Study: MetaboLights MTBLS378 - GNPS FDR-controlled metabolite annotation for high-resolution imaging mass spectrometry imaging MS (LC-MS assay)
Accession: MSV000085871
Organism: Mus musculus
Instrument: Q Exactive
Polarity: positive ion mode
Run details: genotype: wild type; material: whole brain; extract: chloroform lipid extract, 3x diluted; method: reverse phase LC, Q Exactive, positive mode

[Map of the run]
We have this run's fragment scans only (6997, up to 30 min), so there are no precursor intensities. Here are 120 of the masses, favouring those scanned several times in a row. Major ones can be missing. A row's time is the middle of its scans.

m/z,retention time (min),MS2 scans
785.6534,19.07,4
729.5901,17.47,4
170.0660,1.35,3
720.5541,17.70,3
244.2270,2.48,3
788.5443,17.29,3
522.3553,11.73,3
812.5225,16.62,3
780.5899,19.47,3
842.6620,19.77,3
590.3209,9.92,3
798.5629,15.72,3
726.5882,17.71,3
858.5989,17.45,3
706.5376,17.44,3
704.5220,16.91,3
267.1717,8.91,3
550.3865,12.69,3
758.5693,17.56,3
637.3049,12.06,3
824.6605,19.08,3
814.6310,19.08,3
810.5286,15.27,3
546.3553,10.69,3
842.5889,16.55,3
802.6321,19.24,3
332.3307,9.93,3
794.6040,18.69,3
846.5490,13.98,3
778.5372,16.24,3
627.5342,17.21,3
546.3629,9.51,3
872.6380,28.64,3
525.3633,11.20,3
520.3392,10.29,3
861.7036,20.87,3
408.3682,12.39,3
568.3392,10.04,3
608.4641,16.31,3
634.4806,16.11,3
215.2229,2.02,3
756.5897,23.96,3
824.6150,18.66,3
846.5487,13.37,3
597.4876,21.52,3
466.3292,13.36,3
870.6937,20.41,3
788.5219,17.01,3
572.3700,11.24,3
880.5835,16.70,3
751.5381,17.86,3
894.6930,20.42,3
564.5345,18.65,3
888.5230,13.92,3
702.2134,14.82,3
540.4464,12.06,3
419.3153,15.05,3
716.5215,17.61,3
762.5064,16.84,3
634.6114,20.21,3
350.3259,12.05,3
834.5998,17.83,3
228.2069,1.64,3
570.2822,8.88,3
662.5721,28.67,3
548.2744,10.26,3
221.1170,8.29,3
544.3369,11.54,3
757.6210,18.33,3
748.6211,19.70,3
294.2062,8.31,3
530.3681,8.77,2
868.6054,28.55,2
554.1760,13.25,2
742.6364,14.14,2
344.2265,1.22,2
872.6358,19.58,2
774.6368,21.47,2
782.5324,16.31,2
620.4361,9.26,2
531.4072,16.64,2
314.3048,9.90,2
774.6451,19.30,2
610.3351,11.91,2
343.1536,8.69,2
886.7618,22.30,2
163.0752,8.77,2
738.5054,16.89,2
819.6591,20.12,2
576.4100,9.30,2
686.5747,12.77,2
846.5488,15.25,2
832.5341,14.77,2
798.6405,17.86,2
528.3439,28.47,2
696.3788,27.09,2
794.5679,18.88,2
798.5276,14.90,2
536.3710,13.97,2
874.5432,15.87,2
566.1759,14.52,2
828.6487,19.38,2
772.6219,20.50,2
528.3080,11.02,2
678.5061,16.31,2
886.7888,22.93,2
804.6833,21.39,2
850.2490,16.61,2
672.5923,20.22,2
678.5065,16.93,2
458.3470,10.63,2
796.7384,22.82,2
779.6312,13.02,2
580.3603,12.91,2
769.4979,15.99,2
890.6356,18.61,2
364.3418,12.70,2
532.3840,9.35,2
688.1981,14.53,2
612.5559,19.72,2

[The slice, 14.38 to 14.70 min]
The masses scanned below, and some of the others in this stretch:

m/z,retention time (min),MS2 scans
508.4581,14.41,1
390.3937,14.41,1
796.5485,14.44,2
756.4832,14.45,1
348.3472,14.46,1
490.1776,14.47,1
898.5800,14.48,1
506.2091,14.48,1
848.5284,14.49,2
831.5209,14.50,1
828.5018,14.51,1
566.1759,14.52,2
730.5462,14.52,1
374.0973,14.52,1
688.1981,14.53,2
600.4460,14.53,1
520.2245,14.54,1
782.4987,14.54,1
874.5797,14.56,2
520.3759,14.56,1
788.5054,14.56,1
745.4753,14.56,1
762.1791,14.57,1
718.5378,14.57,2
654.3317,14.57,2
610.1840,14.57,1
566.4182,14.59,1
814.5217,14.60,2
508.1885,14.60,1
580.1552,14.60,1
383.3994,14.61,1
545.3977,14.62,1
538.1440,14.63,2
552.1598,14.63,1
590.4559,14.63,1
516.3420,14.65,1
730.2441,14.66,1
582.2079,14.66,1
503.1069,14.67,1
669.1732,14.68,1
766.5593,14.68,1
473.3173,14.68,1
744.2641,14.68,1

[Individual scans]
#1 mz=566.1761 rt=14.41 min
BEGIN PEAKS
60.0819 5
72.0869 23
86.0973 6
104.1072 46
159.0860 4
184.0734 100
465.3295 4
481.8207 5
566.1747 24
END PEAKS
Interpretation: Small ions: 104.1072 C5H14NO+, 86.0973 C5H12N+. Commonly read as 104.1072 (choline), though other structures fit. No confident formula. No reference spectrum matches.

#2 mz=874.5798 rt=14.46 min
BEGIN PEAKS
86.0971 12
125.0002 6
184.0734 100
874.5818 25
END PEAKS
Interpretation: Tentative composition C46H85NO12P+. This scan alone may not settle the call. (p = 0.72).
Peak formulas, by exact mass:
  874.5818 = C46H85NO12P+ (precursor)
  125.0002 = C2H6O4P+
  86.0971 = C5H12N+

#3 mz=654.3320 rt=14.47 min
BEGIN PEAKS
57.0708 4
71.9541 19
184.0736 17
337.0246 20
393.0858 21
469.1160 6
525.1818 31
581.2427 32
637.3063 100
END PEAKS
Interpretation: Ion C33H54NO8P2+, likely [M+NH4]+ of C33H50O8P2; structure open. (p = 0.74).
Peak formulas, by exact mass:
  637.3063 = C33H51O8P2+
  581.2427 = C29H43O8P2+
  525.1818 = C25H35O8P2+
  337.0246 = C11H15O8P2+
  57.0708 = C4H9+
Candidates for C33H50O8P2 [M+NH4]+, with the chance of each:
  CC(C)(C)c1ccc(OP2(=O)OCC3(CO2)COP(=O)(Oc2ccc(C(C)(C)C)cc2C(C)(C)C)OC3)c(C(C)(C)C)c1: 0.36
  not listed: 0.64

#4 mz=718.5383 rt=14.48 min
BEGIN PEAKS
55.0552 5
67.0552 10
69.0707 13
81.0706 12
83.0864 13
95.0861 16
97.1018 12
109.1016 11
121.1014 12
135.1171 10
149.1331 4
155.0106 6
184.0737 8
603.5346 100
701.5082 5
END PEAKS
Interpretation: The ion is C39H77NO8P+.

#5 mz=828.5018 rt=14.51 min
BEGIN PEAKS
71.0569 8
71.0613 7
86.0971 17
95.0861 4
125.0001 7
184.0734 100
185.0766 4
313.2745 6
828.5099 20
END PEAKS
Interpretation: Small ions: 86.0971 C5H12N+, 71.0613 C3H7N2+. No confident formula. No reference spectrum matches.

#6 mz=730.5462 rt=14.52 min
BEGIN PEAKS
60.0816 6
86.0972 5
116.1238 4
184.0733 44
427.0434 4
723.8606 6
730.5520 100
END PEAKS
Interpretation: Small ions: 86.0972 C5H12N+, 60.0816 C3H10N+. No confident formula. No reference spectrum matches.

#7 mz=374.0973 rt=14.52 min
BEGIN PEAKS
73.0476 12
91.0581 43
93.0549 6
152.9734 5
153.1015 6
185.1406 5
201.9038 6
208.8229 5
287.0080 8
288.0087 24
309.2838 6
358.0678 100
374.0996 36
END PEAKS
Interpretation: Formula candidates: C15H18F2N3O4S+ 0.53. If right, neutral C15H17F2N3O4S, [M+H]+. Under C15H18F2N3O4S+: assigned ions: 358.0678 C14H14F2N3O4S+, 93.0549 C3H9O3+, 91.0581 C4H11S+. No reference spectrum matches.

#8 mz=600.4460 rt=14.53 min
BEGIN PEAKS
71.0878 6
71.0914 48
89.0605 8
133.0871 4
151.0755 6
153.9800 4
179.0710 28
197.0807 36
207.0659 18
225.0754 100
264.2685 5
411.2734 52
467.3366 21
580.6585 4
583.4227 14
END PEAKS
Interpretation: Precursor loses NH3 to 583.4227. Small ions: 89.0605 C4H9O2+. No confident formula. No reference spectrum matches.

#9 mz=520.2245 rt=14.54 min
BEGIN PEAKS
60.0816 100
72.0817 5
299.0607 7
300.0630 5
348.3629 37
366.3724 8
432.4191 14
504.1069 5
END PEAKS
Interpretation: Small ions: 72.0817 C4H10N+, 60.0816 C3H10N+. No confident formula. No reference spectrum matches.

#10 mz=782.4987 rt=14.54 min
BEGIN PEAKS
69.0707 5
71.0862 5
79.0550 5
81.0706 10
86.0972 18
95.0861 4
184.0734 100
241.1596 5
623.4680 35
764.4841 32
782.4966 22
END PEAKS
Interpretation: A weak lead: PS 36:5, C42H72NO10P, [M+H]+. (p = 0.58).
Peak formulas, by exact mass:
  782.4966 = C42H73NO10P+ (precursor)
  241.1596 = C17H21O+
  95.0861 = C7H11+
  86.0972 = C5H12N+
  81.0706 = C6H9+
  79.0550 = C6H7+
  71.0862 = C5H11+
  69.0707 = C5H9+

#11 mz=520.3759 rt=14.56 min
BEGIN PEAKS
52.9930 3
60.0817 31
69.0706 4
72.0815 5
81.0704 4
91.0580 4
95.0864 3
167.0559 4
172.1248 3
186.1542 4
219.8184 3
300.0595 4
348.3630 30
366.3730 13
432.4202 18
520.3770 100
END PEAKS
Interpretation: Small ions: 95.0864 C7H11+, 81.0704 C6H9+, 72.0815 C4H10N+, 69.0706 C5H9+, 60.0817 C3H10N+. No confident formula. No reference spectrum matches.

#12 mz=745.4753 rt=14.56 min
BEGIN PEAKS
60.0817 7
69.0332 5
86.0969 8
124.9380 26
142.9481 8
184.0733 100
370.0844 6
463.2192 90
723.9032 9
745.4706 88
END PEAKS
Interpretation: Small ions: 86.0969 C5H12N+, 60.0817 C3H10N+. No confident formula. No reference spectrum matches.

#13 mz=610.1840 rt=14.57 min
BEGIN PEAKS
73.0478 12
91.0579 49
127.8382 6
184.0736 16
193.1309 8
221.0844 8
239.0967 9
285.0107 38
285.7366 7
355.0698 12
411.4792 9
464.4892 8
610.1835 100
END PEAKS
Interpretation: Likely siloxane background ion. This scan alone may not settle the call. (p = 0.93)

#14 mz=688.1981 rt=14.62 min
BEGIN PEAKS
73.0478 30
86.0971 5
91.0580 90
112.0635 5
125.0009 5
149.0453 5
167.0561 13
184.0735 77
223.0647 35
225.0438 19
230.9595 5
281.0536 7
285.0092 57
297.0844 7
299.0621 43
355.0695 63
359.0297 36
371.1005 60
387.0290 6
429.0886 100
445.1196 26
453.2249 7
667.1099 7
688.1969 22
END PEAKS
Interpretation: Likely siloxane background ion. (p = 0.95)

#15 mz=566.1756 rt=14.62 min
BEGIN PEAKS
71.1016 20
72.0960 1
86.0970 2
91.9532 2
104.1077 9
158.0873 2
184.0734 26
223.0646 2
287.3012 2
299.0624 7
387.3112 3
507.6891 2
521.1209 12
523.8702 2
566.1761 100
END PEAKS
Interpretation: Precursor loses C2H7N to 521.1209. Small ions: 104.1077 C5H14NO+, 86.0970 C5H12N+. Commonly read as 104.1077 (choline), though other structures fit. No confident formula. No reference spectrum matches.

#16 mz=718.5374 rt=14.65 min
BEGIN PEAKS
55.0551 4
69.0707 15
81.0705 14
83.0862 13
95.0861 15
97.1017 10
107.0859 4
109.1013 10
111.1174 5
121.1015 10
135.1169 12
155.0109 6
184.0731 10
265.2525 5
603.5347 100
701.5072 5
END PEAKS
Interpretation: The ion is C39H77NO8P+.

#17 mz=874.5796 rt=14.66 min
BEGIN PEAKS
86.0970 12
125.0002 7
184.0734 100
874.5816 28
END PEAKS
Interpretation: Tentative composition C46H85NO12P+. This scan alone may not settle the call. (p = 0.73).
Peak formulas, by exact mass:
  874.5816 = C46H85NO12P+ (precursor)
  125.0002 = C2H6O4P+
  86.0970 = C5H12N+

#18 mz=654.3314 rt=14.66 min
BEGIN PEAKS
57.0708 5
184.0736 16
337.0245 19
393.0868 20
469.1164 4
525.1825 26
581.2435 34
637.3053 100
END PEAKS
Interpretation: Ion C33H54NO8P2+, likely [M+NH4]+ of C33H50O8P2; structure open. (p = 0.76).
Peak formulas, by exact mass:
  637.3053 = C33H51O8P2+
  581.2435 = C29H43O8P2+
  525.1825 = C25H35O8P2+
  393.0868 = C15H23O8P2+
  337.0245 = C11H15O8P2+
  57.0708 = C4H9+
Candidates for C33H50O8P2 [M+NH4]+, with the chance of each:
  CC(C)(C)c1ccc(OP2(=O)OCC3(CO2)COP(=O)(Oc2ccc(C(C)(C)C)cc2C(C)(C)C)OC3)c(C(C)(C)C)c1: 0.36
  not listed: 0.64

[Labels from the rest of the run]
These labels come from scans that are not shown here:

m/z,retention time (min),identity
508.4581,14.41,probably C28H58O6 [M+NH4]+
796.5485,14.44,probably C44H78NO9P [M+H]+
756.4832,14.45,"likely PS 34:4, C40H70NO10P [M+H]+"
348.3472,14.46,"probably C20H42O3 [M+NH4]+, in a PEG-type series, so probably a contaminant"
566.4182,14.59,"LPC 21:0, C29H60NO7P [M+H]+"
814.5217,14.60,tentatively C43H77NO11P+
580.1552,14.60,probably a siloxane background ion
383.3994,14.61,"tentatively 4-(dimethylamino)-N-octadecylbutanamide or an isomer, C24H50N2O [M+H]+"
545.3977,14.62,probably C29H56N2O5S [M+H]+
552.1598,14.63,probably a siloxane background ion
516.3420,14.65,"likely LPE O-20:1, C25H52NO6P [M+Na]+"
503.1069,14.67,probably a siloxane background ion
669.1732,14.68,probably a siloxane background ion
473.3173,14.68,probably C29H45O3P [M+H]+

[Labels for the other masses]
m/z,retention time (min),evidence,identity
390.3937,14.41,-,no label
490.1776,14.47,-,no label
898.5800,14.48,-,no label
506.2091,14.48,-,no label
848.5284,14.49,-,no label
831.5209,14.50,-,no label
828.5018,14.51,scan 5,no label
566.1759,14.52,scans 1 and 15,no label
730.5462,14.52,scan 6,no label
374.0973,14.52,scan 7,no label
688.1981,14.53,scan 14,probably a siloxane background ion
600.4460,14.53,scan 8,no label
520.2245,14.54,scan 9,no label
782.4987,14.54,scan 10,"tentatively PS 36:5, C42H72NO10P [M+H]+"
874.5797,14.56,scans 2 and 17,tentatively C46H85NO12P+
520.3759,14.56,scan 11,no label
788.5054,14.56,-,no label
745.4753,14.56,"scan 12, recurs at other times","no label (perhaps background, or a peak's tail)"
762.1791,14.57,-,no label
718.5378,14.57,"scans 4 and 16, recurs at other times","probably C39H77NO8P+ (perhaps background, or a peak's tail)"
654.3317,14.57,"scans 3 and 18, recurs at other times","probably C33H50O8P2 [M+NH4]+ (perhaps background, or a peak's tail)"
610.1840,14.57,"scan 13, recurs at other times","probably a siloxane background ion (perhaps background, or a peak's tail)"
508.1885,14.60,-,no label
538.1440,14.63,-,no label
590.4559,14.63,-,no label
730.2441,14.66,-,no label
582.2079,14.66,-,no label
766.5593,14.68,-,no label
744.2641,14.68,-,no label